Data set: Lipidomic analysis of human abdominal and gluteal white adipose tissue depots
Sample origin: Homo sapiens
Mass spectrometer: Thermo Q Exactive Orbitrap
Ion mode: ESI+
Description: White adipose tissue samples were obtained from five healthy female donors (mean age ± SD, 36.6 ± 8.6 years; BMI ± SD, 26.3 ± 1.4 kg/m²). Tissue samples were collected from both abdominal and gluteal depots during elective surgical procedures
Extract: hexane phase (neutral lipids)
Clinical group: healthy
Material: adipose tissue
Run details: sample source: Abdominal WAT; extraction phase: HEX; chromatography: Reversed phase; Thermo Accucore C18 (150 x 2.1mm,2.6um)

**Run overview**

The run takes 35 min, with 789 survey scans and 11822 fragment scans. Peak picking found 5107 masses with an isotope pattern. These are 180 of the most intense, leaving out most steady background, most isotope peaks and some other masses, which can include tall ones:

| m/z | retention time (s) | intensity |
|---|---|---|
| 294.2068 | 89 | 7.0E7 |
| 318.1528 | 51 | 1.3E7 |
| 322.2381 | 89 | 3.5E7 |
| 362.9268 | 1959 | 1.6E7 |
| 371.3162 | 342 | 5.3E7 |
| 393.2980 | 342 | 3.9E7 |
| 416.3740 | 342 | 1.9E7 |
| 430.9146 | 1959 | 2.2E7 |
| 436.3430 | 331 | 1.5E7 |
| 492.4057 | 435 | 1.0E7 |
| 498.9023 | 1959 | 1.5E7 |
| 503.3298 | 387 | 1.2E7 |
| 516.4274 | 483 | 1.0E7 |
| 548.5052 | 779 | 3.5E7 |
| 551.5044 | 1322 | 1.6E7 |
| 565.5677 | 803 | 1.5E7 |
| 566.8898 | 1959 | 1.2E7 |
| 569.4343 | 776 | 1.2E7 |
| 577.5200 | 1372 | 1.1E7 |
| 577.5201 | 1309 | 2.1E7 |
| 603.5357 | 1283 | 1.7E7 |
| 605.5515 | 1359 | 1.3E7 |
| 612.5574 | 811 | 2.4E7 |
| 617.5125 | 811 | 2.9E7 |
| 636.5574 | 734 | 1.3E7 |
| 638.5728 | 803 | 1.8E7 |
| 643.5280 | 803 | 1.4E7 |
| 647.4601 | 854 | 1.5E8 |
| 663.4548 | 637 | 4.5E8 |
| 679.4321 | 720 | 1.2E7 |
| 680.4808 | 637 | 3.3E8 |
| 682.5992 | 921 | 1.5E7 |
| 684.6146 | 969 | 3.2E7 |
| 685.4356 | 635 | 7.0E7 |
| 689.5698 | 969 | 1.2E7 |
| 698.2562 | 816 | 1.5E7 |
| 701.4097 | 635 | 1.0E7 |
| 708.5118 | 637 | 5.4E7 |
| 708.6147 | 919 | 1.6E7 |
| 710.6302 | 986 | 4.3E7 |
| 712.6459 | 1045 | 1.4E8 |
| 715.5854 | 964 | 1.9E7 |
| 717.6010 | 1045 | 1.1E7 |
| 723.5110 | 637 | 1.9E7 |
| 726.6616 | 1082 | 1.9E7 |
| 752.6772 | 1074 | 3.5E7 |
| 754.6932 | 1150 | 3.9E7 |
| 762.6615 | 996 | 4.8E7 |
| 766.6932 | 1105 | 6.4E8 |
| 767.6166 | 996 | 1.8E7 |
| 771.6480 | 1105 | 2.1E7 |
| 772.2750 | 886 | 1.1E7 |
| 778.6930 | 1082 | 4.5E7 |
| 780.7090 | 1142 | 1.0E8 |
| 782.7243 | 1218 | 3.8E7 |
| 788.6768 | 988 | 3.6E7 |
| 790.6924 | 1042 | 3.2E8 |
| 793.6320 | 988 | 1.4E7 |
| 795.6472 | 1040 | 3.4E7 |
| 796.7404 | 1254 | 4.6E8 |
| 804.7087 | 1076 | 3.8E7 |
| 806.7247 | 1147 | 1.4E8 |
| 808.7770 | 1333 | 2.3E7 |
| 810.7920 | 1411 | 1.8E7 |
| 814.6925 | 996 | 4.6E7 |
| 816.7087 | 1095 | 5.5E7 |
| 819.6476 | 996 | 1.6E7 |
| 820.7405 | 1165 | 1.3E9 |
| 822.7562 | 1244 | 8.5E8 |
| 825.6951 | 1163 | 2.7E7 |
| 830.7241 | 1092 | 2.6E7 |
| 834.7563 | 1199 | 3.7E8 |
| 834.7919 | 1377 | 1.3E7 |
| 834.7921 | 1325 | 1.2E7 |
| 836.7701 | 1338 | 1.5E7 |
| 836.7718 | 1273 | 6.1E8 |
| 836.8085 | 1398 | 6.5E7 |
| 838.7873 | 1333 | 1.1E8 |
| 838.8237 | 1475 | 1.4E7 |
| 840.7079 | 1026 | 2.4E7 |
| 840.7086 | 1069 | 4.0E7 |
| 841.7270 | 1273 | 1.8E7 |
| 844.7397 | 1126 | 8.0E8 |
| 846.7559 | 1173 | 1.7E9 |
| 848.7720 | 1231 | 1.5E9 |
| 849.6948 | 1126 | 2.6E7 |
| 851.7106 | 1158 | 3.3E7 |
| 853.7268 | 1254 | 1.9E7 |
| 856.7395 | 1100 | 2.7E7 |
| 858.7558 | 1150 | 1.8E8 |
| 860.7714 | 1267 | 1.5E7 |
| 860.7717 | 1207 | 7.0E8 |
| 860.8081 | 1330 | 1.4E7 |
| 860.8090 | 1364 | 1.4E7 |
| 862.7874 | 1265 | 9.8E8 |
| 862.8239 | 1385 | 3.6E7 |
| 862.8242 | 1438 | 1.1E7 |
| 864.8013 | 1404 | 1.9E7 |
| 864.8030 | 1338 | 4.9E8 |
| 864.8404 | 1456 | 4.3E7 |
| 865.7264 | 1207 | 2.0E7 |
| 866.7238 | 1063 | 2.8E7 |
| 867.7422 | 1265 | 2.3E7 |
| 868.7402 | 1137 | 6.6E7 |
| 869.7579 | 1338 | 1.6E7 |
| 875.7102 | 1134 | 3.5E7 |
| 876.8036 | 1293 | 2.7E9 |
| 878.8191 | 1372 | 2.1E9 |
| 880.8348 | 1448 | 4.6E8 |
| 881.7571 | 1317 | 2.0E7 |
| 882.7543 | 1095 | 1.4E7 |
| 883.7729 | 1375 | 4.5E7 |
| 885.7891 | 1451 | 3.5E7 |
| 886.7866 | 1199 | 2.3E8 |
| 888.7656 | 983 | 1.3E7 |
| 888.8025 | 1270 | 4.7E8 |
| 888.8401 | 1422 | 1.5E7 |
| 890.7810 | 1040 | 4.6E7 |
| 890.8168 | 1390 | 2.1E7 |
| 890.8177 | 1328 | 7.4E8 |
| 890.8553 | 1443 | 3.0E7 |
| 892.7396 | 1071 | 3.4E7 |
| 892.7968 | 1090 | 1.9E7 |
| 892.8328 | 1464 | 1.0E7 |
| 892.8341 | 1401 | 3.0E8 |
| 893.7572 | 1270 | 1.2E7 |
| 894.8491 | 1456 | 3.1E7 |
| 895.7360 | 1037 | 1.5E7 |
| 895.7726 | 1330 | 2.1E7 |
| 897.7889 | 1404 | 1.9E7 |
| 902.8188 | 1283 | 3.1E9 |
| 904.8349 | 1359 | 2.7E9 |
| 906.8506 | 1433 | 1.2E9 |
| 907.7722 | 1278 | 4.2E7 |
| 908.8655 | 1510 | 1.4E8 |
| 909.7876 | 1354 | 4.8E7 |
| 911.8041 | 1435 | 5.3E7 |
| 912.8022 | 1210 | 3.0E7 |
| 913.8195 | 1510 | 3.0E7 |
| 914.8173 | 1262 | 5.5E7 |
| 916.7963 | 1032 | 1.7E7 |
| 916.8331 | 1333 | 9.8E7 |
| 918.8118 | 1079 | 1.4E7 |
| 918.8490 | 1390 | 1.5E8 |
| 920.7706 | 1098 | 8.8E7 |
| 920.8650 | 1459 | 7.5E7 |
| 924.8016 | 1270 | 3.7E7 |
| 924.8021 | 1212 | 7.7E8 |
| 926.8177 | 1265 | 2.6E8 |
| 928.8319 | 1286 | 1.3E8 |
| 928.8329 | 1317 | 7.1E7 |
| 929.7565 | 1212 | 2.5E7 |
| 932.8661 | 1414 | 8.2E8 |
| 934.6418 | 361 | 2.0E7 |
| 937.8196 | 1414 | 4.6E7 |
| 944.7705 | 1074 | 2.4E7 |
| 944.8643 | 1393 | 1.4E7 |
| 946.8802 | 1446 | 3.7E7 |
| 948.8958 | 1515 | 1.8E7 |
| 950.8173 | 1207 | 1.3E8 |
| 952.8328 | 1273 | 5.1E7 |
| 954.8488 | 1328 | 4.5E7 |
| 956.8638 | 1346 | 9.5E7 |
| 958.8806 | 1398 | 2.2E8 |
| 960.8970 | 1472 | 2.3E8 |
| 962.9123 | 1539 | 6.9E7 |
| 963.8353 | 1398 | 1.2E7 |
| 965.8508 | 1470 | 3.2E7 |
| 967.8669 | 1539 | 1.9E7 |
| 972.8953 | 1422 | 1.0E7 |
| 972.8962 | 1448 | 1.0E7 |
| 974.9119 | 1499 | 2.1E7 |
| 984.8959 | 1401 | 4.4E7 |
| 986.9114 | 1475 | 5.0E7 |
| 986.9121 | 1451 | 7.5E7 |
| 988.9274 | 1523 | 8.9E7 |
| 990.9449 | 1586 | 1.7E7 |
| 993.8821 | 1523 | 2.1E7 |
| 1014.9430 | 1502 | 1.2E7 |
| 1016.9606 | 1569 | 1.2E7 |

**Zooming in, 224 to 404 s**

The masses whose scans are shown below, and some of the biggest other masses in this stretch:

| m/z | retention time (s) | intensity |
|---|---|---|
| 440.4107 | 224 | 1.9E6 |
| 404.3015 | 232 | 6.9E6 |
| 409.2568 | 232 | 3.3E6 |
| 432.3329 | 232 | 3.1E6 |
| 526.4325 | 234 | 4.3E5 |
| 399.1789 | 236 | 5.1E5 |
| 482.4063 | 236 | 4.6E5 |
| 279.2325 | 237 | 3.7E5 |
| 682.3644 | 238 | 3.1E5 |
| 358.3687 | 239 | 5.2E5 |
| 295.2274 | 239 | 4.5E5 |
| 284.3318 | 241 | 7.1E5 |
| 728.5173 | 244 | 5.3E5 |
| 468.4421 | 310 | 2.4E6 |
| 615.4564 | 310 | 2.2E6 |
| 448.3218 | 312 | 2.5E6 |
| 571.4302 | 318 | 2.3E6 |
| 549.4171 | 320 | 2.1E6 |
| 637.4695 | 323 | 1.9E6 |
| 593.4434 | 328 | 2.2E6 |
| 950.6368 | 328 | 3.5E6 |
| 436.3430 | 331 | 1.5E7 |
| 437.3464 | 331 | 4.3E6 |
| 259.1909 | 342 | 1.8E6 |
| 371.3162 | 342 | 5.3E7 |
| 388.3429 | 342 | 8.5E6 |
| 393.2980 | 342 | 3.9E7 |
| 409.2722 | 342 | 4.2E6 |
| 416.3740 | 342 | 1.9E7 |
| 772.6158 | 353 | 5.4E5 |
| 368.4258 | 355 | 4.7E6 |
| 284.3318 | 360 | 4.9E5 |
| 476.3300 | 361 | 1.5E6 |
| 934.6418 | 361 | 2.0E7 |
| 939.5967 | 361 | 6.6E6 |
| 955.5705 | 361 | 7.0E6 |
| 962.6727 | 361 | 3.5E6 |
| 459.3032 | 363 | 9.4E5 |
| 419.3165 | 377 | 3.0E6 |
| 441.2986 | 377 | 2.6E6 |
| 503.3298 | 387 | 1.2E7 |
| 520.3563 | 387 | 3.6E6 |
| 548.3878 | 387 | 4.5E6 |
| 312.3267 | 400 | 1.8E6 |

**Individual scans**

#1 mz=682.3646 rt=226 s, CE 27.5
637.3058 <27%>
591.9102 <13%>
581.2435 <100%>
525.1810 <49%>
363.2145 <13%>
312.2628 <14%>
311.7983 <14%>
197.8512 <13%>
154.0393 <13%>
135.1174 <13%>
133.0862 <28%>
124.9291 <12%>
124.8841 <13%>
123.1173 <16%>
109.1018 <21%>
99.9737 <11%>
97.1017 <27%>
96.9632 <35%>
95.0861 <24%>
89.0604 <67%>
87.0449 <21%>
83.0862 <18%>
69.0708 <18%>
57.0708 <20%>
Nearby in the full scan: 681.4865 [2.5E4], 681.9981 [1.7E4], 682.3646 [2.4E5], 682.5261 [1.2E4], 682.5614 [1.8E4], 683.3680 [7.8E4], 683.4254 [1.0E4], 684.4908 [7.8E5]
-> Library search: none. No formula scored well. Small ions: 133.0862 C6H13O3+, 109.1018 C8H13+, 97.1017 C7H13+, 95.0861 C7H11+, 89.0604 C4H9O2+, 87.0449 C4H7O2+, 83.0862 C6H11+, 69.0708 C5H9+.

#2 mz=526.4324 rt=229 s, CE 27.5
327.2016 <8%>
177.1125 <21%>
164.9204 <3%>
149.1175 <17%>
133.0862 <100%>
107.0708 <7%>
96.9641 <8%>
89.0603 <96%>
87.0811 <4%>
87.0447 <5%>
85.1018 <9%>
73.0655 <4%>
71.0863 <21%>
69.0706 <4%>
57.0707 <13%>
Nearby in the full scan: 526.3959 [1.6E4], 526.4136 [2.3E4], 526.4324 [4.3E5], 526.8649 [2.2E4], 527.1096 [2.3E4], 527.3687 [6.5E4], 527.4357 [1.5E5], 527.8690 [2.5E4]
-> [M+NH4]+ of C27H56O8; a weak lead is CCCCCCCCCCCCCOCCOCCOCCOCCOCCOCCOCCO or something close to it. Estimated probability 0.68. Class: Organooxygen compounds.
Fragment ions:
57.0707 C4H9+
69.0706 C5H9+
71.0863 C5H11+
73.0655 C4H9O+
85.1018 C6H13+
87.0447 C4H7O2+
87.0811 C5H11O+
107.0708 C4H11O3+

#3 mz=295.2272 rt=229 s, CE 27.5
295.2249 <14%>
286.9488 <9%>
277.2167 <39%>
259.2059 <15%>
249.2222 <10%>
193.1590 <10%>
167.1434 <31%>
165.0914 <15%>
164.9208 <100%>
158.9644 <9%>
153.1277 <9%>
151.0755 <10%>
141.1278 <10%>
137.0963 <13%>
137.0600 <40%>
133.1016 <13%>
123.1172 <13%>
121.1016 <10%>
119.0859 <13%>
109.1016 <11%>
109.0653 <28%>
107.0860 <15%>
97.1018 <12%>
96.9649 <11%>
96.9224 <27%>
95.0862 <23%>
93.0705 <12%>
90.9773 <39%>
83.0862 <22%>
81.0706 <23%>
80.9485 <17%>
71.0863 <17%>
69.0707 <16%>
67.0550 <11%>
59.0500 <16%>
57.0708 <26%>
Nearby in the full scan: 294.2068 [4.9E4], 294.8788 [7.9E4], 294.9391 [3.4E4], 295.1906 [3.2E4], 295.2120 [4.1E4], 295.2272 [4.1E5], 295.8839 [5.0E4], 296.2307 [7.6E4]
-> Composition C18H31O3+; not identified further. Estimated probability 0.99.
Fragment ions:
57.0708 C4H9+
59.0500 C3H7O+
67.0550 C5H7+
69.0707 C5H9+
71.0863 C5H11+
81.0706 C6H9+
83.0862 C6H11+
93.0705 C7H9+
95.0862 C7H11+
97.1018 C7H13+
107.0860 C8H11+
109.0653 C7H9O+
109.1016 C8H13+
119.0859 C9H11+
133.1016 C10H13+
137.0600 C8H9O2+
137.0963 C9H13O+
141.1278 C9H17O+
151.0755 C9H11O2+
153.1277 C10H17O+
165.0914 C10H13O2+
167.1434 C11H19O+
193.1590 C13H21O+
249.2222 C17H29O+ loss of CH2O2
277.2167 C18H29O2+ loss of H2O
295.2249 C18H31O3+ (precursor)

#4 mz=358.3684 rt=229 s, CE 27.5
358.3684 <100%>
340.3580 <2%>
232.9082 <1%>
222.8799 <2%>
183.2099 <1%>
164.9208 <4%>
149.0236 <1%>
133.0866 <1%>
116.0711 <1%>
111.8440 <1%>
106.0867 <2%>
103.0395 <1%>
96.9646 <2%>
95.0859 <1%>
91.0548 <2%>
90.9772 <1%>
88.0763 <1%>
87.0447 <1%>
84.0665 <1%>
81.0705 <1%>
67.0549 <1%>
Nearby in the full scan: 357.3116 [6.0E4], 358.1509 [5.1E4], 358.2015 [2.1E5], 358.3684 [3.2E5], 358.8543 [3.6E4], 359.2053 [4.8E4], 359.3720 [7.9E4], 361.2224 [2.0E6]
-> Composition C22H48NO2+; not identified further. The spectrum may be mixed.

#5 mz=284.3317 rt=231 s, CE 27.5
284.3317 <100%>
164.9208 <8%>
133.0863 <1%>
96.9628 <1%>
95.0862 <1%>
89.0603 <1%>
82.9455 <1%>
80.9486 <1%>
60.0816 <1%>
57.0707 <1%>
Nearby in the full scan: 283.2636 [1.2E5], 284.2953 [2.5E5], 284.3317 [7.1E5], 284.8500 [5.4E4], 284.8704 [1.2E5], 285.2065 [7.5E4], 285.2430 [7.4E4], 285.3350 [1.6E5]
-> Ion formula probably C19H42N+. This spectrum alone may not be enough to confirm it.

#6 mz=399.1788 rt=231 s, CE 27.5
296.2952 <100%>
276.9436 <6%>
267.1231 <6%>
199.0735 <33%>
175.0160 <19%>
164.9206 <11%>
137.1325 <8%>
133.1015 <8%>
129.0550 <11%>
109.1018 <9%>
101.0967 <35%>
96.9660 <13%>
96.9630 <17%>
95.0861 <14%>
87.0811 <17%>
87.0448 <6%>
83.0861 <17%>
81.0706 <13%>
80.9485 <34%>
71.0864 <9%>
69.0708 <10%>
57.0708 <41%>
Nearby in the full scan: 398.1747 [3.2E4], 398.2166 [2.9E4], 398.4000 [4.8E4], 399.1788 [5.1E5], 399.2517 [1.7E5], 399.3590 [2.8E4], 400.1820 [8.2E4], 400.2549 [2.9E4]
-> Composition C18H32KO7+; not identified further. Estimated probability 0.97. Class: Carboxylic acids and derivatives. Another ion of the same compound would help confirm this.
Fragment ions:
57.0708 C4H9+
69.0708 C5H9+
71.0864 C5H11+
81.0706 C6H9+
83.0861 C6H11+
87.0448 C4H7O2+
87.0811 C5H11O+
95.0861 C7H11+
101.0967 C6H13O+
109.1018 C8H13+
129.0550 C6H9O3+
133.1015 C10H13+
175.0160 C8H8KO2+
199.0735 C8H16KO3+

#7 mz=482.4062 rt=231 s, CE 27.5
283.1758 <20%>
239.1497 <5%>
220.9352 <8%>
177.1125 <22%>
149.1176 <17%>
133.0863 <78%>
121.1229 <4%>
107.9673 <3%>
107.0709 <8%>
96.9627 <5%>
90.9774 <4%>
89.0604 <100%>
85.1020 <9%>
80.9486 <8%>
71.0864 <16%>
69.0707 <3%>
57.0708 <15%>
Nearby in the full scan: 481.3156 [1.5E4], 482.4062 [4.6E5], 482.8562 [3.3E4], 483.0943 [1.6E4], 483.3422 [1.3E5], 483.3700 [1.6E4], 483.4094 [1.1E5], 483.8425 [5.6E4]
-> Likely formula C25H52O7 ([M+NH4]+, ion C25H56NO7+). Estimated probability 0.86.
Structure candidates for C25H52O7 [M+NH4]+, most likely first:
CCCCCCCCCCCCCOCCOCCOCCOCCOCCOCCO (0.15)
CCCCCCCCCCCC(C)OCCOCCOCCOCCOCCOCCO (in silico) (0.08)
other (0.77)
Fragment ions:
57.0708 C4H9+
71.0864 C5H11+
85.1020 C6H13+
107.0709 C4H11O3+
239.1497 C10H23O6+
283.1758 C12H27O7+

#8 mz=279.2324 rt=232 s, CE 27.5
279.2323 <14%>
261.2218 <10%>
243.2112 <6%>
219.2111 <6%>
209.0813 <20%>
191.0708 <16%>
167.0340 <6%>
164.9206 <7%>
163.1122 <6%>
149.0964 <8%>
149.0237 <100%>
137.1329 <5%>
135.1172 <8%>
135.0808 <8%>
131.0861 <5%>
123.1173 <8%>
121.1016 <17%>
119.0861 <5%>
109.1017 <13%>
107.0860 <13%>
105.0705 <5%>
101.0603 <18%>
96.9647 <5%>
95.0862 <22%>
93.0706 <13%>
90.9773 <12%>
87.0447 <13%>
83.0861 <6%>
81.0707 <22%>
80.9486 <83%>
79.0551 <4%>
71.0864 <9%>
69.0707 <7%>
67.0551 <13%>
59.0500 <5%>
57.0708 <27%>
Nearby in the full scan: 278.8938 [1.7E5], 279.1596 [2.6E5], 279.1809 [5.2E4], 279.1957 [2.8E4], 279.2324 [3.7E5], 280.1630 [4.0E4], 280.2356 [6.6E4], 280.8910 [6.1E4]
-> Ion formula probably C18H31O2+. Some main peaks are unassigned, so the spectrum may be mixed. The spectrum may be mixed.

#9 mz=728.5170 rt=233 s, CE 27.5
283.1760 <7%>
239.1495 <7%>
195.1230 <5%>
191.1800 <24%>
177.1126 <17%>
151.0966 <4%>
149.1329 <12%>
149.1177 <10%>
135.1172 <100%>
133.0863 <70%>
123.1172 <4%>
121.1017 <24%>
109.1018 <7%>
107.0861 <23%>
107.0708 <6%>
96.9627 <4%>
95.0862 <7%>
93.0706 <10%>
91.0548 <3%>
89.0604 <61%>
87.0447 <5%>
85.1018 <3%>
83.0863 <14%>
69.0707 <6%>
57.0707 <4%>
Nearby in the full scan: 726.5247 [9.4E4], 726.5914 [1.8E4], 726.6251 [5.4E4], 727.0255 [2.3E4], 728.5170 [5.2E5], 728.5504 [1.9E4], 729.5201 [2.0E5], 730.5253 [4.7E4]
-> Ion formula probably C36H74NO13+. This spectrum alone may not be enough to confirm it. Estimated probability 0.81.
Structure candidates for C36H70O13 [M+NH4]+, most likely first:
CCCCCCCCCC(=O)OCCOCCOCCOCCOCCOCCOCCOCCOCCOCCOC(=O)CCCCC (0.12)
CCCCC(CC)C(=O)OCCOCCOCCOCCOCCOCCOCCOCCOCCOCCOC(=O)C(CC)CCCC (0.08)
CCCCCCCC(=O)OCCOCCOCCOCCOCCOCCOCCOCCOCCOCCOC(=O)C(CC)CCCC (0.04)
other (0.76)
Fragment ions:
57.0707 C4H9+
69.0707 C5H9+
83.0863 C6H11+
87.0447 C4H7O2+
89.0604 C4H9O2+
93.0706 C7H9+
95.0862 C7H11+
107.0708 C4H11O3+
107.0861 C8H11+
109.1018 C8H13+
133.0863 C6H13O3+
177.1126 C8H17O4+
191.1800 C14H23+
195.1230 C8H19O5+
239.1495 C10H23O6+
283.1760 C12H27O7+

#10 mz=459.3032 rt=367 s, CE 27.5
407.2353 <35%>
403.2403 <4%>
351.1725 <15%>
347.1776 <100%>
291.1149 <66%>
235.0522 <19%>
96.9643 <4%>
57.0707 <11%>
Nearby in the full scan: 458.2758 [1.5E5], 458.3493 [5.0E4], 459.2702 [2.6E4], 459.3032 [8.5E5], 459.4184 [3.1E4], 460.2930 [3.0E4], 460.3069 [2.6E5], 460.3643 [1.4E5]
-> [M+H]+ of C28H43O3P; best candidate, uncertain: bis(2,4-ditert-butylphenyl) hydrogen phosphite, CC(C)(C)c1ccc(OP(O)Oc2ccc(C(C)(C)C)cc2C(C)(C)C)c(C(C)(C)C)c1. Estimated probability 0.60. Class: Benzene and substituted derivatives.
Structure candidates for C28H43O3P [M+H]+, most likely first:
bis(2,4-ditert-butylphenyl) hydrogen phosphite, CC(C)(C)c1ccc(OP(O)Oc2ccc(C(C)(C)C)cc2C(C)(C)C)c(C(C)(C)C)c1 (0.60)
other (0.40)
Fragment ions:
57.0707 C4H9+
235.0522 C12H12O3P+
291.1149 C16H20O3P+
347.1776 C20H28O3P+
403.2403 C24H36O3P+ loss of C4H8

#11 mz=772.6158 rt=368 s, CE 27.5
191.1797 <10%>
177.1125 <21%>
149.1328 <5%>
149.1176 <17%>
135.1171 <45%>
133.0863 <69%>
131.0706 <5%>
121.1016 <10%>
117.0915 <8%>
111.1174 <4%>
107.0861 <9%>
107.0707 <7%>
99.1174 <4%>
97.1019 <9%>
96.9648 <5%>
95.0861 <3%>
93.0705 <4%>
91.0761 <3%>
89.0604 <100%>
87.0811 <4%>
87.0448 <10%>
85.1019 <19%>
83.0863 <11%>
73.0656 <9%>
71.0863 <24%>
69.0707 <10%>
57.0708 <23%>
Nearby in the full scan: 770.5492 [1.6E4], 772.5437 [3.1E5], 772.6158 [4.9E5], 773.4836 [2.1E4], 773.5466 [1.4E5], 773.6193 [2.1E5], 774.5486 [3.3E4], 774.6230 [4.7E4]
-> [M+NH4]+ of C40H82O12; a weak lead is CCCCCCCCCCCCCCCCCCOCCOCCOCCOCCOCCOCCOCCOCCOCCOCCOCCO or something close to it. Estimated probability 0.52.
Structure candidates for C40H82O12 [M+NH4]+, most likely first:
CCCCCCCCCCCCCCCCCCOCCOCCOCCOCCOCCOCCOCCOCCOCCOCCOCCO (0.41)
CCCCCCCCCCCCCCOCC(C)OCC(C)OCC(C)OCC(C)OCCOCCOCCOCCOCCOCCOCCO (in silico) (0.04)
other (0.55)
Fragment ions:
57.0708 C4H9+
69.0707 C5H9+
71.0863 C5H11+
73.0656 C4H9O+
83.0863 C6H11+
85.1019 C6H13+
87.0448 C4H7O2+
87.0811 C5H11O+
89.0604 C4H9O2+
97.1019 C7H13+
99.1174 C7H15+
107.0707 C4H11O3+
107.0861 C8H11+
117.0915 C6H13O2+
131.0706 C6H11O3+
133.0863 C6H13O3+
177.1125 C8H17O4+
191.1797 C14H23+

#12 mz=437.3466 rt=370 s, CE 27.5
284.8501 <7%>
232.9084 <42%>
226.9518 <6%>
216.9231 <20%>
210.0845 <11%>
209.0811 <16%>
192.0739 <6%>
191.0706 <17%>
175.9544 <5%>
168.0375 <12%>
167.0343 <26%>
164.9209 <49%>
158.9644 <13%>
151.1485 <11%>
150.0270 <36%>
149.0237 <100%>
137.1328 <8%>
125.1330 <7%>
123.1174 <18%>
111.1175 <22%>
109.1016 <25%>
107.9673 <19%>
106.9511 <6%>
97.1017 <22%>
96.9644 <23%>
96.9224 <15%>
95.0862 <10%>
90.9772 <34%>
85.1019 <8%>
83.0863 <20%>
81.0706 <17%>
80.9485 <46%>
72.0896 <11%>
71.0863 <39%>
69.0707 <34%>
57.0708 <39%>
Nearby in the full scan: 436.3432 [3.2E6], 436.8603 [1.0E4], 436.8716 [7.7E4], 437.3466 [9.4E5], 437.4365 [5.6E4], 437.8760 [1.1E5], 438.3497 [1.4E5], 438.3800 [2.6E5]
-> [M+NH4]+ of C26H42O4; a weak lead is Diisononyl phthalate, CC(C)CCCCCCOC(=O)c1ccccc1C(=O)OCCCCCCC(C)C or something close to it. The selected precursor is its M+1 isotope peak. Estimated probability 0.63.

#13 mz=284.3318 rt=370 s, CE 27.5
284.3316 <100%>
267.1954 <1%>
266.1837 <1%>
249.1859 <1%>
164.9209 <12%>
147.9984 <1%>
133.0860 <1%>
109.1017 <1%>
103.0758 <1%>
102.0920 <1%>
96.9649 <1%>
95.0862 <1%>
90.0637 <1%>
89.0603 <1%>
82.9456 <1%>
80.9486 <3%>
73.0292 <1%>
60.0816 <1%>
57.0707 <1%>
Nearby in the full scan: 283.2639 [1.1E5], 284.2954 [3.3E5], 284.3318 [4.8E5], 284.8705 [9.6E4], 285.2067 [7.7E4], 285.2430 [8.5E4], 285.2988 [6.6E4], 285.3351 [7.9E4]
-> Ion formula probably C19H42N+. This spectrum alone may not be enough to confirm it. The spectrum may be mixed.

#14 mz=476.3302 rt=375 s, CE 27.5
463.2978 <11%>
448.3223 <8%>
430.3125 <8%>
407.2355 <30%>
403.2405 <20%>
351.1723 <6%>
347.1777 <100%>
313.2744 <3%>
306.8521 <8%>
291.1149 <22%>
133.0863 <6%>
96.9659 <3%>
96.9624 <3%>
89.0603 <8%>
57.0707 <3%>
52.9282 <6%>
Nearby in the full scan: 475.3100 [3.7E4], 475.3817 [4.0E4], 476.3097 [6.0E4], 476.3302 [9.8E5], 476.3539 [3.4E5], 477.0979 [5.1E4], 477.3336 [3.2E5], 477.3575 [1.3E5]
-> Elutes with scan 10, and together they fit one molecule, C28H43O3P, as [M+H]+ there and [M+NH4]+ here. [M+NH4]+ of C28H43O3P; best candidate, uncertain: bis(2,4-ditert-butylphenyl) hydrogen phosphite, CC(C)(C)c1ccc(OP(O)Oc2ccc(C(C)(C)C)cc2C(C)(C)C)c(C(C)(C)C)c1. Estimated probability 0.55. Class: Benzene and substituted derivatives.
Structure candidates for C28H43O3P [M+NH4]+, most likely first:
bis(2,4-ditert-butylphenyl) hydrogen phosphite, CC(C)(C)c1ccc(OP(O)Oc2ccc(C(C)(C)C)cc2C(C)(C)C)c(C(C)(C)C)c1 (0.55)
other (0.45)
Fragment ions:
291.1149 C16H20O3P+
347.1777 C20H28O3P+
403.2405 C24H36O3P+ loss of C4H11N

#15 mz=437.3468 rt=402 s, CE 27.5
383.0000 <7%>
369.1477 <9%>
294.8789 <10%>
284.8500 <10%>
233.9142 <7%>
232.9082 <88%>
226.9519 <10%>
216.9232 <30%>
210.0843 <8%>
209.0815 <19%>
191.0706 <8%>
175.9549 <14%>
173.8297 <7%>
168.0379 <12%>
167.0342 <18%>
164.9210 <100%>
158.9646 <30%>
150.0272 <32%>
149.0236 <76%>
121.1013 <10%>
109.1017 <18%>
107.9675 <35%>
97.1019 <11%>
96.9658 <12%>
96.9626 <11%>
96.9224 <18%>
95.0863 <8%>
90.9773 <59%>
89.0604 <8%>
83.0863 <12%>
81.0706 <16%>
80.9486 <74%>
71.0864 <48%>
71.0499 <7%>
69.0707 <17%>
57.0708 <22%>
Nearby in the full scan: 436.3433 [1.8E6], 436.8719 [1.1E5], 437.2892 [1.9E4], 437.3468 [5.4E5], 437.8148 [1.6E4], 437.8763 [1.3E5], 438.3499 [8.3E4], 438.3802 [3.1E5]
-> Composition C26H46NO4+; not identified further. The selected precursor is its M+1 isotope peak.

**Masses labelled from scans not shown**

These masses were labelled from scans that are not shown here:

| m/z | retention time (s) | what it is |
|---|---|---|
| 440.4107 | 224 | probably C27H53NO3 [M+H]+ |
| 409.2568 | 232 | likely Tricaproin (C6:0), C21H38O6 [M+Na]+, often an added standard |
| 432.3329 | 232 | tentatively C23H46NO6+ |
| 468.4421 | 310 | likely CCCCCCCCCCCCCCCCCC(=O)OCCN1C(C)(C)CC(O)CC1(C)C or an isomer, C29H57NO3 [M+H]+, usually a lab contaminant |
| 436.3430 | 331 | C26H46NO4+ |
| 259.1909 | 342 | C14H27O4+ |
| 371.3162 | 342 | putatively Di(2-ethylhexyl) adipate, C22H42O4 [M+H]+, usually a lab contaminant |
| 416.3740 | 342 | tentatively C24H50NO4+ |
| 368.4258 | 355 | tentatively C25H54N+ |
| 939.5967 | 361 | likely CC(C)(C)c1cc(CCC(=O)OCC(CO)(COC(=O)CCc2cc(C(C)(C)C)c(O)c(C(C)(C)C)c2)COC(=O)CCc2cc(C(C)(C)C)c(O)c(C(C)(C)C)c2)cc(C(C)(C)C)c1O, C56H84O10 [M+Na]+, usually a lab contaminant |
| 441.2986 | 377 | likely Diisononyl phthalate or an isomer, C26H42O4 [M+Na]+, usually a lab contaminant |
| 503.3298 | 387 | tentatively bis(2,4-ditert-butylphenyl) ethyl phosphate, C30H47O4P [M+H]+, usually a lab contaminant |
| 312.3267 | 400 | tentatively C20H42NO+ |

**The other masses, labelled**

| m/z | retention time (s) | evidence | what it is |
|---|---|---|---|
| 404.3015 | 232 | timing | probably [M+NH4]+ of the molecule that gives 409.2568 (likely Tricaproin (C6:0)), often an added standard |
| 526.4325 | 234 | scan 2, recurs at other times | tentatively CCCCCCCCCCCCCOCCOCCOCCOCCOCCOCCOCCO or an isomer, C27H56O8 [M+NH4]+, usually a lab contaminant (perhaps background, or a peak's tail) |
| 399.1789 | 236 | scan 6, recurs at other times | probably C18H32KO7+ (perhaps background, or a peak's tail) |
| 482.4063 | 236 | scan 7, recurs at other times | probably C25H52O7 [M+NH4]+ (perhaps background, or a peak's tail) |
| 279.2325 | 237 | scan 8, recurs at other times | tentatively C18H31O2+ (the spectrum may be mixed) (perhaps background, or a peak's tail) |
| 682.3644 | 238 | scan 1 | unlabelled |
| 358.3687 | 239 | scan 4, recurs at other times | probably C22H48NO2+ (the spectrum may be mixed) (perhaps background, or a peak's tail) |
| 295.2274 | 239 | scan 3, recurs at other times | C18H31O3+ (perhaps background, or a peak's tail) |
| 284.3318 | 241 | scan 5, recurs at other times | tentatively C19H42N+ (perhaps background, or a peak's tail) |
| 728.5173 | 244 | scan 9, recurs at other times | tentatively C36H74NO13+ (perhaps background, or a peak's tail) |
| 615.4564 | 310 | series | probably an ethoxylated polymer, one of a series with steps of C2H4O |
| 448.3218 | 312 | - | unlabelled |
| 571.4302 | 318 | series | probably an ethoxylated polymer, one of a series with steps of C2H4O |
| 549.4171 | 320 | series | probably an ethoxylated polymer, one of a series with steps of C2H4O |
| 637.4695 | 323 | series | probably an ethoxylated polymer, one of a series with steps of C2H4O |
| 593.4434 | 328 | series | probably an ethoxylated polymer, one of a series with steps of C2H4O |
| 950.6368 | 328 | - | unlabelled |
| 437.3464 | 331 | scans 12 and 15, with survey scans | probably an isotope peak of 436.3430 |
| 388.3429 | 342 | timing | probably [M+NH4]+ of the molecule that gives 371.3162 (putatively Di(2-ethylhexyl) adipate), usually a lab contaminant |
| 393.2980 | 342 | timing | probably [M+Na]+ of the molecule that gives 371.3162 (putatively Di(2-ethylhexyl) adipate), usually a lab contaminant |
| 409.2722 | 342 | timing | probably [M+K]+ of the molecule that gives 371.3162 (putatively Di(2-ethylhexyl) adipate), usually a lab contaminant |
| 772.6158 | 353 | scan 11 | tentatively CCCCCCCCCCCCCCCCCCOCCOCCOCCOCCOCCOCCOCCOCCOCCOCCOCCO or an isomer, C40H82O12 [M+NH4]+, usually a lab contaminant |
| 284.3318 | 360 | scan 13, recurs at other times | tentatively C19H42N+ (the spectrum may be mixed) (perhaps background, or a peak's tail) |
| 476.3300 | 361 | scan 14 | tentatively bis(2,4-ditert-butylphenyl) hydrogen phosphite, C28H43O3P [M+NH4]+, usually a lab contaminant |
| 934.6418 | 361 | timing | probably [M+NH4]+ of the molecule that gives 939.5967 (C56H84O10), usually a lab contaminant |
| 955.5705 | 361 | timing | probably [M+K]+ of the molecule that gives 939.5967 (C56H84O10), usually a lab contaminant |
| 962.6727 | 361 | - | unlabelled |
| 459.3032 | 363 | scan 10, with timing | probably [M+H]+ of the molecule that gives 476.3300 (C28H43O3P), usually a lab contaminant |
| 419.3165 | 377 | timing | probably [M+H]+ of the molecule that gives 441.2986 (likely Diisononyl phthalate or an isomer), usually a lab contaminant |
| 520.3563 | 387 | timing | probably [M+NH4]+ of the molecule that gives 503.3298 (tentatively bis(2,4-ditert-butylphenyl) ethyl phosphate), usually a lab contaminant |
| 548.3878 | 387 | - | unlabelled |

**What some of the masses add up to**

- At 232 s, 2 masses probably come from one molecule, likely Tricaproin (C6:0) (C21H38O6), often an added standard: 409.2568 [M+Na]+ and 404.3015 [M+NH4]+.
- At 342 s, 4 masses probably come from one molecule, putatively Di(2-ethylhexyl) adipate (C22H42O4), usually a lab contaminant: 371.3162 [M+H]+, 393.2980 [M+Na]+, 388.3429 [M+NH4]+ and 409.2722 [M+K]+.
- At 361 s, 3 masses probably come from one molecule, likely CC(C)(C)c1cc(CCC(=O)OCC(CO)(COC(=O)CCc2cc(C(C)(C)C)c(O)c(C(C)(C)C)c2)COC(=O)CCc2cc(C(C)(C)C)c(O)c(C(C)(C)C)c2)cc(C(C)(C)C)c1O (C56H84O10), usually a lab contaminant: 939.5967 [M+Na]+, 934.6418 [M+NH4]+ and 955.5705 [M+K]+.
- At 361 s, 2 masses probably come from one molecule, tentatively bis(2,4-ditert-butylphenyl) hydrogen phosphite (C28H43O3P), usually a lab contaminant: 476.3300 [M+NH4]+ and 459.3032 [M+H]+.
- At 377 s, 2 masses probably come from one molecule, likely Diisononyl phthalate or an isomer (C26H42O4), usually a lab contaminant: 441.2986 [M+Na]+ and 419.3165 [M+H]+.
- At 387 s, 2 masses probably come from one molecule, tentatively bis(2,4-ditert-butylphenyl) ethyl phosphate (C30H47O4P), usually a lab contaminant: 503.3298 [M+H]+ and 520.3563 [M+NH4]+.